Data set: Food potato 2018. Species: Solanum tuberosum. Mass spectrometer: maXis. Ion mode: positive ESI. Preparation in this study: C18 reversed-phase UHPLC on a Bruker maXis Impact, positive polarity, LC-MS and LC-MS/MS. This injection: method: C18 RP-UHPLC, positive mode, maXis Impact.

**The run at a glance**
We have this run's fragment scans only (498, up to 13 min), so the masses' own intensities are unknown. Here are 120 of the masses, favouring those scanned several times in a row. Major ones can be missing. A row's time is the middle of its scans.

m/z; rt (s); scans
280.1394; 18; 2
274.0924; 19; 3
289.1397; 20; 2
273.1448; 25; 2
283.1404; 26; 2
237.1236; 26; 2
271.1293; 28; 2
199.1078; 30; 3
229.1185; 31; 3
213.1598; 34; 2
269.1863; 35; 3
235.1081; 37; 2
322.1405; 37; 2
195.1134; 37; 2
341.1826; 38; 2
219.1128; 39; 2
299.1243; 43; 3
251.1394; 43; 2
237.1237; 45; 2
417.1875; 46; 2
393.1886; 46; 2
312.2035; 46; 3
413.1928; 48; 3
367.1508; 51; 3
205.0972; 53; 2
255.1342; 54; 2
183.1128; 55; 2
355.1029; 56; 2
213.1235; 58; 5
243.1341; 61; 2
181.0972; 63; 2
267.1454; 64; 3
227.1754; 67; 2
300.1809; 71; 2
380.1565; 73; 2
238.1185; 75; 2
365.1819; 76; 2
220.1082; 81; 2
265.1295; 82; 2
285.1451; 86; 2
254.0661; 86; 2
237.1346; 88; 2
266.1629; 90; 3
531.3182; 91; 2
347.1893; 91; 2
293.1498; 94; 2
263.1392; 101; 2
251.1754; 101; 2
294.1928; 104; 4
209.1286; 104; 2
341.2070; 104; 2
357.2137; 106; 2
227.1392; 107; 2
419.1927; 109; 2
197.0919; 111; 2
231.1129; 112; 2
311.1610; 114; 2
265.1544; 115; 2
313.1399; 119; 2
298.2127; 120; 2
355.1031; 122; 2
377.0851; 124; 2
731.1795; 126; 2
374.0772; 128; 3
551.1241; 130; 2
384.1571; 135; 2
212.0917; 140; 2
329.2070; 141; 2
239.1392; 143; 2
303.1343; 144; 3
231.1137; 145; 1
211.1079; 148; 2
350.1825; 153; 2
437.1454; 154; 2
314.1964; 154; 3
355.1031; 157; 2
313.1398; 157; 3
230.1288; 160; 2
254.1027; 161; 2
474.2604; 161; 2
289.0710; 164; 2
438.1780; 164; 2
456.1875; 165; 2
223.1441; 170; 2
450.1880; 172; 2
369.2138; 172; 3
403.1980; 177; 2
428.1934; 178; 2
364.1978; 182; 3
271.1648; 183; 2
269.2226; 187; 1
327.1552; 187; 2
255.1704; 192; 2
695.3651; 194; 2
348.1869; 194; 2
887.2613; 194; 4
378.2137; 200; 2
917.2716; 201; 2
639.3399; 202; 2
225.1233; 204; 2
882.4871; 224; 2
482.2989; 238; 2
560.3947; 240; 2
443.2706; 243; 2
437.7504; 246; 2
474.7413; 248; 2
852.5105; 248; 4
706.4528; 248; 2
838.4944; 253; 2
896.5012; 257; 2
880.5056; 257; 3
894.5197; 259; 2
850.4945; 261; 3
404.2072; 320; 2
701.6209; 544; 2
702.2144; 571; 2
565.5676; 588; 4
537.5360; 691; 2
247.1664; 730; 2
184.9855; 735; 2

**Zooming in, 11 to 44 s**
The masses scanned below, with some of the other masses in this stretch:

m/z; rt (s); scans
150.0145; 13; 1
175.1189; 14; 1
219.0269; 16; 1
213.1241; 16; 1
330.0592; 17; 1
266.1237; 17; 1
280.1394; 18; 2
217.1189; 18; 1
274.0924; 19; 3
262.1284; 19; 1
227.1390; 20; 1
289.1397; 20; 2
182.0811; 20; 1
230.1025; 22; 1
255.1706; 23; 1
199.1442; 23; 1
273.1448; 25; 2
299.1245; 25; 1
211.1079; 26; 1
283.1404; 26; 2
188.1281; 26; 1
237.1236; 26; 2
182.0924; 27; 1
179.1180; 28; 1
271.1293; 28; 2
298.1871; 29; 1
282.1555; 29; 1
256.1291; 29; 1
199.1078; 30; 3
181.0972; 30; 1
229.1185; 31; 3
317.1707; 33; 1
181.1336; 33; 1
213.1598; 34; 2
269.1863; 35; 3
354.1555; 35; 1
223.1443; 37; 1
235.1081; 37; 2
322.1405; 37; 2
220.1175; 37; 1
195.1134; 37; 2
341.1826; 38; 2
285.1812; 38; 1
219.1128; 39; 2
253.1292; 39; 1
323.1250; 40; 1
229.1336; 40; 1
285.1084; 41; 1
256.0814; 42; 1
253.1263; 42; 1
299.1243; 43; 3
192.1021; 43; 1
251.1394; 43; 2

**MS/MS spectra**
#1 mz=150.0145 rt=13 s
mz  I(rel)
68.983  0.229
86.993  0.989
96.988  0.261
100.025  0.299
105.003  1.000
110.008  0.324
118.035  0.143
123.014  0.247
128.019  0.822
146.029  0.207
Reads as magnesium adduct ion (MgC4H7O3Na+). Confidence 0.57.

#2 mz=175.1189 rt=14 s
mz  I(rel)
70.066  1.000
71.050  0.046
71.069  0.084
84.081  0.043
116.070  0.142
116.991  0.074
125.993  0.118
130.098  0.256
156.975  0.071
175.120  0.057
[M+H]+ of C6H14N4O2; best candidate, uncertain: Arginine, NC(N)=NCCCC(N)C(=O)O. Confidence 0.60. Likely class: Carboxylic acids and derivatives. This scan alone may not settle the call.
Chance of each structure for C6H14N4O2 [M+H]+: Arginine, NC(N)=NCCCC(N)C(=O)O, p=0.60; 2-amino-5-(hydrazinylmethylideneamino)pentanoic acid, NNC=NCCCC(N)C(=O)O, p=0.03; other, p=0.37
Peak formulas, by exact mass: m/z 70.066 C4H8N+ loss of C2H7N3O2; m/z 84.081 C5H10N+ loss of CH5N3O2; m/z 116.070 C5H10NO2+ loss of CH5N3; m/z 130.098 C5H12N3O+ loss of CH3NO; m/z 175.120 C6H15N4O2+ precursor

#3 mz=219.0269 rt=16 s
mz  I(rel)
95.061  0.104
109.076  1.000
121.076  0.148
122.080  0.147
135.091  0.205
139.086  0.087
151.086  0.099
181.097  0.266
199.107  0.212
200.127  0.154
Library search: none. No confident formula.

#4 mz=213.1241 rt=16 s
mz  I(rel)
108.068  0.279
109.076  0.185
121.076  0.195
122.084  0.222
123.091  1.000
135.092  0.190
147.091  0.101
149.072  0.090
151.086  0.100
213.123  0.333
Ion C10H17N2O3+, likely [M+H]+ of C10H16N2O3; structure open. Confidence 0.84.
Peak formulas, by exact mass: m/z 108.068 C6H8N2+•; m/z 109.076 C6H9N2+ loss of C4H8O3; m/z 121.076 C7H9N2+ loss of C3H8O3; m/z 122.084 C7H10N2+•; m/z 123.091 C7H11N2+ loss of C3H6O3; m/z 135.092 C8H11N2+ loss of C2H6O3; m/z 147.091 C9H11N2+; m/z 149.072 C8H9N2O+; m/z 151.086 C8H11N2O+ loss of C2H6O2; m/z 213.123 C10H17N2O3+ precursor

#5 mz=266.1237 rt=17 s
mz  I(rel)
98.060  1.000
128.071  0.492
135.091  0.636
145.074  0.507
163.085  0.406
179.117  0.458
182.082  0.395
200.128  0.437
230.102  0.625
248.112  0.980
Ion formula probably C10H20NO7+.

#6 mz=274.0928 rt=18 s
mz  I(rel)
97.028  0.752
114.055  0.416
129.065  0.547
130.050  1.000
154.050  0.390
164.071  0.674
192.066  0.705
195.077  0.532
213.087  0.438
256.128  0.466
Ion formula C11H16NO7+; adduct and structure open. This scan alone may not settle the call. Confidence 0.97.
Chance of each structure for C11H17NO8 [M+H-H2O]+: O=C(O)C1CCC(=O)N1CC1(O)OCC(O)C(O)C1O, p=0.07; N-Fructosyl pyroglutamate, O=C(O)C1CCC(=O)N1CC1(O)OC(CO)C(O)C1O, p=0.07; other, p=0.86
Peak formulas, by exact mass: m/z 97.028 C5H5O2+ loss of C6H11NO5; m/z 114.055 C5H8NO2+ loss of C6H8O5; m/z 130.050 C5H8NO3+ loss of C6H8O4; m/z 154.050 C7H8NO3+ loss of C4H8O4; m/z 164.071 C9H10NO2+ loss of C2H6O5; m/z 192.066 C10H10NO3+

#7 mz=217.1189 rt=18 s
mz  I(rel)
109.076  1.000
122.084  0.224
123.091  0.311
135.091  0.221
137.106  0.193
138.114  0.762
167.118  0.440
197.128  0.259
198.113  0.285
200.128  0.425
Ion formula probably C9H17N2O4+. Confidence 0.57.
Peak formulas, by exact mass: m/z 109.076 C6H9N2+ loss of C3H8O4; m/z 122.084 C7H10N2+•; m/z 123.091 C7H11N2+ loss of C2H6O4; m/z 135.091 C8H11N2+

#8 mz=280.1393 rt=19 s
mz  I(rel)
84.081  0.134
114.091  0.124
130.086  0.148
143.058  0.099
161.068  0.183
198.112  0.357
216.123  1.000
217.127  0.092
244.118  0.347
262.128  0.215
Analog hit: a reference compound | CC(C)(C)C(N)C(=O)OCC(=O)C(O)C(O)C(O)CO | [M+H]+ | delta -14.0157 | -CH2. Formula C11H21NO7, [M+H]+. Treat the relationship as a lead only.
Peak formulas, by exact mass: m/z 84.081 C5H10N+ loss of C6H12O7; m/z 114.091 C6H12NO+ loss of C5H10O6; m/z 130.086 C6H12NO2+ loss of C5H10O5; m/z 198.112 C10H16NO3+; m/z 216.123 C10H18NO4+ loss of CH2O2 + H2O; m/z 244.118 C11H18NO5+ loss of 2 H2O; m/z 262.128 C11H20NO6+ loss of H2O

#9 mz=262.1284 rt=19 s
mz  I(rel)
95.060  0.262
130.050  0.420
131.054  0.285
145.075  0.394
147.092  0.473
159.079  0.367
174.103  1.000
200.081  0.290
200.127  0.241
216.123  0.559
Ion formula C11H20NO6+; adduct and structure open. This scan alone may not settle the call. Much of the strong signal is not assigned to this ion.

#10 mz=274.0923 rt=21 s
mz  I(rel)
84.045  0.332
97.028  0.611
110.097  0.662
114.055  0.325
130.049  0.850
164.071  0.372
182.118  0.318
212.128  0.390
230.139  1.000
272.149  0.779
Ion formula C11H16NO7+; adduct and structure open. This scan alone may not settle the call. Confidence 0.97.
Chance of each structure for C11H17NO8 [M+H-H2O]+: O=C(O)C1CCC(=O)N1CC1(O)OCC(O)C(O)C1O, p=0.07; N-Fructosyl pyroglutamate, O=C(O)C1CCC(=O)N1CC1(O)OC(CO)C(O)C1O, p=0.07; other, p=0.86
Peak formulas, by exact mass: m/z 84.045 C4H6NO+ loss of C7H10O6; m/z 97.028 C5H5O2+ loss of C6H11NO5; m/z 110.097 C7H12N+ loss of C4H4O7; m/z 114.055 C5H8NO2+ loss of C6H8O5; m/z 130.049 C5H8NO3+ loss of C6H8O4; m/z 164.071 C9H10NO2+ loss of C2H6O5

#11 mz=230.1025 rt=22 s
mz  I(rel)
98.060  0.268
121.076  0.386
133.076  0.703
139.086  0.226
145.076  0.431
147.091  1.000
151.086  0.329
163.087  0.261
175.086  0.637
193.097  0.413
Ion formula probably C10H16NO5+. Another ion of the same compound would help confirm this. Much of the strong signal is not assigned to this ion.

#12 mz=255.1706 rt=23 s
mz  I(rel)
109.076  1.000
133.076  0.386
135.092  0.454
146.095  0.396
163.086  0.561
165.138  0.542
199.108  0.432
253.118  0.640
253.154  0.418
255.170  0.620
Ion formula probably C13H23N2O3+. This spectrum alone may not be enough to confirm it. Confidence 0.54.
Peak formulas, by exact mass: m/z 109.076 C6H9N2+ loss of C7H14O3; m/z 133.076 C8H9N2+; m/z 135.092 C8H11N2+ loss of C5H12O3; m/z 165.138 C10H17N2+ loss of C3H6O3; m/z 199.108 C9H15N2O3+ loss of C4H8; m/z 255.170 C13H23N2O3+ precursor

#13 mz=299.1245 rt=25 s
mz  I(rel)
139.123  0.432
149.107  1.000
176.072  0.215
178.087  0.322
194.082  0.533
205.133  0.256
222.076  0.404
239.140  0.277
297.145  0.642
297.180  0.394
Reads as calcium adduct ion (CaC10H24N2O4Na+). Confidence 0.50.

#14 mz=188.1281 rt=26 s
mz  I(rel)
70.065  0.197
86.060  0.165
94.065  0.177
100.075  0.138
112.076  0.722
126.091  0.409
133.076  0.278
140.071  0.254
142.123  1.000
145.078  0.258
Ion C9H18NO3+, likely [M+H]+ of C9H17NO3; structure open. Confidence 0.83.
Peak formulas, by exact mass: m/z 70.065 C4H8N+ loss of C5H10O3; m/z 86.060 C4H8NO+ loss of C5H10O2; m/z 94.065 C6H8N+; m/z 100.075 C5H10NO+ loss of C4H8O2; m/z 112.076 C6H10NO+ loss of C3H8O2; m/z 126.091 C7H12NO+ loss of C2H6O2; m/z 140.071 C7H10NO2+; m/z 142.123 C8H16NO+ loss of CH2O2

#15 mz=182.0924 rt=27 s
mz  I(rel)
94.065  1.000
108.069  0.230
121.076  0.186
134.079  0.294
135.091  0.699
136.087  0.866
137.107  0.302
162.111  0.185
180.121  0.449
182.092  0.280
Ion C8H12N3O2+, likely [M+H]+ of C8H11N3O2; structure open. Confidence 0.81.
Peak formulas, by exact mass: m/z 94.065 C6H8N+ loss of C2H4N2O2; m/z 121.076 C7H9N2+ loss of CH3NO2; m/z 136.087 C7H10N3+ loss of CH2O2; m/z 182.092 C8H12N3O2+ precursor

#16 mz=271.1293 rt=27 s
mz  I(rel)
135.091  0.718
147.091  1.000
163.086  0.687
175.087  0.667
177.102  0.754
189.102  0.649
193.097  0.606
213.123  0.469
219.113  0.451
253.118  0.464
Ion formula probably C12H19N2O5+. This scan alone may not settle the call. Confidence 0.84.
Peak formulas, by exact mass: m/z 135.091 C8H11N2+ loss of C4H8O5; m/z 147.091 C9H11N2+ loss of C3H8O5; m/z 163.086 C9H11N2O+ loss of C3H8O4; m/z 175.087 C10H11N2O+; m/z 177.102 C10H13N2O+ loss of C2H6O4; m/z 189.102 C11H13N2O+; m/z 193.097 C10H13N2O2+ loss of C2H6O3; m/z 213.123 C10H17N2O3+ loss of C2H2O2; m/z 253.118 C12H17N2O4+ loss of H2O

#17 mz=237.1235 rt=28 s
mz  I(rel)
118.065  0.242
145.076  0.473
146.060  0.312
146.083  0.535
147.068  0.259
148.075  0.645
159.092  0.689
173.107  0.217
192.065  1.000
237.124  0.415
Ion formula probably C12H17N2O3+. Confidence 0.84.
Peak formulas, by exact mass: m/z 118.065 C8H8N+ loss of C4H9NO3; m/z 145.076 C9H9N2+ loss of C3H8O3; m/z 146.060 C9H8NO+ loss of C3H9NO2; m/z 146.083 C9H10N2+•; m/z 147.068 C9H9NO+•; m/z 148.075 C9H10NO+ loss of C3H7NO2; m/z 159.092 C10H11N2+ loss of C2H6O3; m/z 173.107 C11H13N2+ loss of CH2O2 + H2O; m/z 192.065 C10H10NO3+ loss of C2H7N; m/z 237.124 C12H17N2O3+ precursor

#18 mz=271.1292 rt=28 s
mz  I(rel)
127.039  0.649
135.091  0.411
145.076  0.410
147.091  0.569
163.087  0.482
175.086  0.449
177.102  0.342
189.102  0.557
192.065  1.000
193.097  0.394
Ion formula probably C12H19N2O5+. Confidence 0.86.
Peak formulas, by exact mass: m/z 127.039 C6H7O3+ loss of C6H12N2O2; m/z 135.091 C8H11N2+ loss of C4H8O5; m/z 145.076 C9H9N2+; m/z 147.091 C9H11N2+ loss of C3H8O5; m/z 163.087 C9H11N2O+ loss of C3H8O4; m/z 175.086 C10H11N2O+; m/z 177.102 C10H13N2O+ loss of C2H6O4; m/z 189.102 C11H13N2O+; m/z 192.065 C10H10NO3+; m/z 193.097 C10H13N2O2+ loss of C2H6O3

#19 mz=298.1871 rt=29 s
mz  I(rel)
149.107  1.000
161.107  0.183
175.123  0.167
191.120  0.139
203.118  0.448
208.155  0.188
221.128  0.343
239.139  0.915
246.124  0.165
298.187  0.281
Ion formula probably C13H24N5O3+. Confidence 0.51.
Peak formulas, by exact mass: m/z 149.107 C9H13N2+ loss of C4H11N3O3; m/z 161.107 C10H13N2+ loss of C3H11N3O3; m/z 175.123 C11H15N2+ loss of C2H9N3O3; m/z 203.118 C12H15N2O+; m/z 208.155 C10H18N5+ loss of C3H6O3; m/z 221.128 C12H17N2O2+ loss of CH7N3O; m/z 239.139 C12H19N2O3+ loss of CH5N3; m/z 298.187 C13H24N5O3+ precursor

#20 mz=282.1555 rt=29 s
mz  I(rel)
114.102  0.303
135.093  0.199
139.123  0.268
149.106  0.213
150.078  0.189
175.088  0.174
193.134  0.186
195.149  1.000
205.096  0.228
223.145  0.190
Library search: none. No confident formula. Small ions: 149.106 C9H13N2+, 139.123 C8H15N2+, 114.102 C5H12N3+.

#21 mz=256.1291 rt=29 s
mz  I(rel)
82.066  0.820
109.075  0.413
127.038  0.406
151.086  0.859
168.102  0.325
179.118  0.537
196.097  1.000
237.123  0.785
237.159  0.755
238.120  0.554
Level 4: C11H17N3O4 | [M+H]+.
Peak formulas, by exact mass: m/z 82.066 C5H8N+ loss of C6H10N2O4; m/z 109.075 C6H9N2+ loss of C5H9NO4; m/z 127.038 C6H7O3+ loss of C5H11N3O; m/z 151.086 C8H11N2O+ loss of C3H7NO3; m/z 168.102 C9H14NO2+ loss of C2H4N2O2; m/z 179.118 C10H15N2O+ loss of CH3NO3; m/z 196.097 C10H14NO3+ loss of CH4N2O

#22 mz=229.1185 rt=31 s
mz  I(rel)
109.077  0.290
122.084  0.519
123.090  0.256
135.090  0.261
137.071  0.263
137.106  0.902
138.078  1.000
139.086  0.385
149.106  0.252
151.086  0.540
Ion C10H17N2O4+, likely [M+H]+ of C10H16N2O4; structure open. Confidence 0.90. Likely class: Diazines. This scan alone may not settle the call.
Chance of each structure for C10H16N2O4 [M+H]+: 1-(5,6-dimethylpyrazin-2-yl)butane-1,2,3,4-tetrol, Cc1ncc(C(O)C(O)C(O)CO)nc1C, p=0.10; 1-(5-ethylpyrazin-2-yl)butane-1,2,3,4-tetrol, CCc1cnc(C(O)C(O)C(O)CO)cn1, p=0.04; other, p=0.86
Peak formulas, by exact mass: m/z 122.084 C7H10N2+•; m/z 137.071 C7H9N2O+ loss of C3H8O3; m/z 137.106 C8H13N2+ loss of C2H4O4; m/z 138.078 C7H10N2O+•; m/z 139.086 C7H11N2O+ loss of C3H6O3; m/z 151.086 C8H11N2O+ loss of C2H6O3

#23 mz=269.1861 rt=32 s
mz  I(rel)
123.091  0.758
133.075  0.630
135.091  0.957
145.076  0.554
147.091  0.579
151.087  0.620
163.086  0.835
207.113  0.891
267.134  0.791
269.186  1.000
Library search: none. Candidate ion formulas, none certain: C14H25N2O3+, score 0.23. Small ions: 151.087 C8H11N2O+, 135.091 C8H11N2+, 123.091 C7H11N2+.

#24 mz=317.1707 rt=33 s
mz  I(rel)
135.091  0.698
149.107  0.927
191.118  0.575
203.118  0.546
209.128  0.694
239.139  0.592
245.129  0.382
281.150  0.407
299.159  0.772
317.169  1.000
Ion C14H25N2O6+, likely [M+H]+ of C14H24N2O6; structure open. Confidence 0.97. Likely class: Diazines.
Chance of each structure for C14H24N2O6 [M+H]+: CC(c1cnc(C(C)C(O)C(O)CO)cn1)C(O)C(O)CO, p=0.18; other, p=0.82
Peak formulas, by exact mass: m/z 135.091 C8H11N2+ loss of C6H14O6; m/z 149.107 C9H13N2+ loss of C5H12O6; m/z 191.118 C11H15N2O+; m/z 203.118 C12H15N2O+; m/z 209.128 C11H17N2O2+ loss of C3H8O4; m/z 239.139 C12H19N2O3+ loss of C2H6O3; m/z 245.129 C14H17N2O2+; m/z 281.150 C14H21N2O4+ loss of 2 H2O; m/z 299.159 C14H23N2O5+ loss of H2O; m/z 317.169 C14H25N2O6+ precursor

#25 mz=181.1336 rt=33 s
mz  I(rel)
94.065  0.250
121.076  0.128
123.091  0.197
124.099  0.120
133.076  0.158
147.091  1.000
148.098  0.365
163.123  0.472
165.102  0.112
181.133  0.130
Ion C10H17N2O+, likely [M+H]+ of C10H16N2O; structure open. Confidence 1.00.
Peak formulas, by exact mass: m/z 94.065 C6H8N+ loss of C4H9NO; m/z 121.076 C7H9N2+ loss of C3H8O; m/z 123.091 C7H11N2+ loss of C3H6O; m/z 133.076 C8H9N2+; m/z 147.091 C9H11N2+; m/z 163.123 C10H15N2+ loss of H2O; m/z 165.102 C9H13N2O+ loss of CH4; m/z 181.133 C10H17N2O+ precursor

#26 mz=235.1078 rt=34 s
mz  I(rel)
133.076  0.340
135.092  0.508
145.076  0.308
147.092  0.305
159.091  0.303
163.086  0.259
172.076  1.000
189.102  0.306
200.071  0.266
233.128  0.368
Ion C12H15N2O3+, likely [M+H]+ of C12H14N2O3; structure open. Confidence 0.93.
Peak formulas, by exact mass: m/z 133.076 C8H9N2+ loss of C4H6O3; m/z 135.092 C8H11N2+ loss of C4H4O3; m/z 145.076 C9H9N2+ loss of C3H6O3; m/z 147.092 C9H11N2+ loss of C3H4O3; m/z 159.091 C10H11N2+ loss of C2H4O3; m/z 163.086 C9H11N2O+ loss of C3H4O2; m/z 172.076 C11H10NO+ loss of CH5NO2; m/z 189.102 C11H13N2O+ loss of CH2O2; m/z 200.071 C12H10NO2+ loss of H2O + NH3

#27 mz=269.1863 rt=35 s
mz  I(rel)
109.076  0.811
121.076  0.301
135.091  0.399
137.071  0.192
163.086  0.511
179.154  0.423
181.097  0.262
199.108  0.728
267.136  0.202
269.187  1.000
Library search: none. Candidate ion formulas, none certain: C14H25N2O3+, score 0.46. Small ions: 137.071 C7H9N2O+, 135.091 C8H11N2+, 121.076 C7H9N2+, 109.076 C6H9N2+.

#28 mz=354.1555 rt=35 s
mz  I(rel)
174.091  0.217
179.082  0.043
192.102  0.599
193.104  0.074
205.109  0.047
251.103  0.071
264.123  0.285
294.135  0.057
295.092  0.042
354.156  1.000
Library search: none. No confident formula. Precursor loses C6H10O5 to 192.102, C6H12O6 to 174.091.

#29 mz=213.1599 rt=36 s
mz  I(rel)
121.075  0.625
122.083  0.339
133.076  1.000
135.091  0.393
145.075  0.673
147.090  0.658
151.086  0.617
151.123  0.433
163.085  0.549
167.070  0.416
Ion C11H21N2O2+, likely [M+H]+ of C11H20N2O2; structure open. Confidence 0.84.
Peak formulas, by exact mass: m/z 122.083 C7H10N2+•; m/z 133.076 C8H9N2+; m/z 135.091 C8H11N2+; m/z 147.090 C9H11N2+; m/z 151.086 C8H11N2O+; m/z 151.123 C9H15N2+ loss of C2H6O2

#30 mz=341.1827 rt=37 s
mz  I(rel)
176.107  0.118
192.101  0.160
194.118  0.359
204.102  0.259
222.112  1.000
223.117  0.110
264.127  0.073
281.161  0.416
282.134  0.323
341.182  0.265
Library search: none. Candidate ion formulas, none certain: C15H25N4O5+, score 0.84. The first would be C15H24N4O5 as [M+H]+. Assuming C15H25N4O5+: fragment formulas: 282.134 C14H20NO5+, 281.161 C13H21N4O3+, 222.112 C12H16NO3+, 204.102 C12H14NO2+, 194.118 C11H16NO2+, 192.101 C11H14NO2+, 176.107 C11H14NO+. Precursor loses C2H4O2 to 281.161.

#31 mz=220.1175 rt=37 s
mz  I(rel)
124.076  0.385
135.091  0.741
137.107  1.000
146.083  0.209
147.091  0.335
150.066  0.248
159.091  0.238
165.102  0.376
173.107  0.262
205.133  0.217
Ion formula C9H18NO5+; adduct and structure open. This scan alone may not settle the call. Much of the strong signal is not assigned to this ion.

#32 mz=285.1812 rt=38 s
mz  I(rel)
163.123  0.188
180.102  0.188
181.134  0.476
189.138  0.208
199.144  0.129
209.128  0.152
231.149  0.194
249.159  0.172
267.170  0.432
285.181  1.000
Best formula C14H24N2O4 as [M+H]+; not identified further.
Peak formulas, by exact mass: m/z 163.123 C10H15N2+ loss of C4H10O4; m/z 180.102 C10H14NO2+ loss of C4H11NO2; m/z 181.134 C10H17N2O+ loss of C4H8O3; m/z 189.138 C12H17N2+; m/z 199.144 C10H19N2O2+ loss of C4H6O2; m/z 209.128 C11H17N2O2+ loss of C3H8O2; m/z 231.149 C14H19N2O+ loss of 3 H2O; m/z 249.159 C14H21N2O2+ loss of 2 H2O; m/z 267.170 C14H23N2O3+ loss of H2O; m/z 285.181 C14H25N2O4+ precursor

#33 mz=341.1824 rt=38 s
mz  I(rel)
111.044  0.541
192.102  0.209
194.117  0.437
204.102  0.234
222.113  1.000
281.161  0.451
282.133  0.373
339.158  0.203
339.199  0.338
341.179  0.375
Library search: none. Candidate ion formulas, none certain: C15H25N4O5+, score 0.21. Precursor loses C2H4O2 to 281.161.

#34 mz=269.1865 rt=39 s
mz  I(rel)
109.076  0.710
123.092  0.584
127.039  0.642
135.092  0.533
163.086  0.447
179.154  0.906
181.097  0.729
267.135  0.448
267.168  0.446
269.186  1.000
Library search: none. Candidate ion formulas, none certain: C14H25N2O3+, score 0.43. Small ions: 135.092 C8H11N2+, 127.039 C6H7O3+, 123.092 C7H11N2+, 109.076 C6H9N2+.

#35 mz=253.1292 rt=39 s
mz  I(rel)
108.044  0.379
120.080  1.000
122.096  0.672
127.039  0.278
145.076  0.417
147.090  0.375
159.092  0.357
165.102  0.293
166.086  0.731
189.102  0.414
Ion C11H17N4O3+, likely [M+H]+ of C11H16N4O3; structure open. This scan alone may not settle the call. Confidence 0.76.
Peak formulas, by exact mass: m/z 108.044 C6H6NO+ loss of C5H11N3O2; m/z 120.080 C8H10N+ loss of C3H7N3O3; m/z 122.096 C8H12N+ loss of C3H5N3O3; m/z 127.039 C6H7O3+ loss of C5H10N4; m/z 145.076 C9H9N2+ loss of C2H8N2O3; m/z 159.092 C10H11N2+ loss of CH6N2O3; m/z 165.102 C9H13N2O+ loss of C2H4N2O2; m/z 166.086 C9H12NO2+ loss of C2H5N3O

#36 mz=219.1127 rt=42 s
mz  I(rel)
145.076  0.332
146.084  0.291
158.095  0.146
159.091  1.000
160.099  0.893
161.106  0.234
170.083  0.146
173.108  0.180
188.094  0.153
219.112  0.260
Ion formula C12H15N2O2+; adduct and structure open. Confidence 0.99.
Peak formulas, by exact mass: m/z 145.076 C9H9N2+ loss of C3H6O2; m/z 146.084 C9H10N2+•; m/z 159.091 C10H11N2+ loss of C2H4O2; m/z 160.099 C10H12N2+•; m/z 170.083 C11H10N2+•; m/z 188.094 C11H12N2O+•; m/z 219.112 C12H15N2O2+ precursor

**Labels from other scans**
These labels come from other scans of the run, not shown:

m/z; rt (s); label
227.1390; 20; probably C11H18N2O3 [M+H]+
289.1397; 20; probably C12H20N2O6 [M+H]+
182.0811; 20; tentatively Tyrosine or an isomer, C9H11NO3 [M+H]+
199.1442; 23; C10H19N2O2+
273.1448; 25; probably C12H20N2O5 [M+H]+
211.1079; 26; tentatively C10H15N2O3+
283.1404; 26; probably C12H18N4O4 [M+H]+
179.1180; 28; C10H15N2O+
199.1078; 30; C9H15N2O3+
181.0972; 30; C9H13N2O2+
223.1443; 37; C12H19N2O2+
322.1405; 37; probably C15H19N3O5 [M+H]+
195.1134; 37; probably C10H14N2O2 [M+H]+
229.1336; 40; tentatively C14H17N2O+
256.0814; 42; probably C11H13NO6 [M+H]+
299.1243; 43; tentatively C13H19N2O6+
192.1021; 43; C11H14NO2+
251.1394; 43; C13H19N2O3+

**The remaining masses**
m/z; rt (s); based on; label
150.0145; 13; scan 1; probably a magnesium adduct ion
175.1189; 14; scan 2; tentatively Arginine, C6H14N4O2 [M+H]+
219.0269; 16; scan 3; unlabelled
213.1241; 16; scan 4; probably C10H16N2O3 [M+H]+
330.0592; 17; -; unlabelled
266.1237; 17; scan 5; tentatively C10H20NO7+
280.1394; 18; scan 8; probably C11H21NO7 [M+H]+
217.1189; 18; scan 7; tentatively C9H17N2O4+
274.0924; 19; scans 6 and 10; probably C11H16NO7+
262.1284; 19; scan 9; probably C11H20NO6+ (the spectrum may be mixed)
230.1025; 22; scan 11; tentatively C10H16NO5+ (the spectrum may be mixed)
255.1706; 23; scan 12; tentatively C13H23N2O3+
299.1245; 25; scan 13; probably a calcium adduct ion
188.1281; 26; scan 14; probably C9H17NO3 [M+H]+
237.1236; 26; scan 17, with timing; probably [M+H-2H2O]+ of the molecule that gives 273.1448 (C12H20N2O5)
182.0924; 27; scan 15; probably C8H11N3O2 [M+H]+
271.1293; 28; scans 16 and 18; tentatively C12H19N2O5+
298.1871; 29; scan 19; tentatively C13H24N5O3+
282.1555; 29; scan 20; unlabelled
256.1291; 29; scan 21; probably C11H17N3O4 [M+H]+
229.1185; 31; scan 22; probably C10H16N2O4 [M+H]+
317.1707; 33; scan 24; probably C14H24N2O6 [M+H]+
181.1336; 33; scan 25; probably C10H16N2O [M+H]+
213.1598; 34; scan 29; probably C11H20N2O2 [M+H]+
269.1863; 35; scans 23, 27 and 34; unlabelled
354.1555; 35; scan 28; unlabelled
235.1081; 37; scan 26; probably C12H14N2O3 [M+H]+
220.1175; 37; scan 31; probably C9H18NO5+ (the spectrum may be mixed)
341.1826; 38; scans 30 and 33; unlabelled
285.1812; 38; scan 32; probably C14H24N2O4 [M+H]+
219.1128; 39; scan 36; C12H15N2O2+
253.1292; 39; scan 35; probably C11H16N4O3 [M+H]+
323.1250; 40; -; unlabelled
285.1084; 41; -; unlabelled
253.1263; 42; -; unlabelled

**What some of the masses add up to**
- At 25 s, 2 masses probably come from one molecule, C12H20N2O5: 273.1448 [M+H]+ and 237.1236 [M+H-2H2O]+.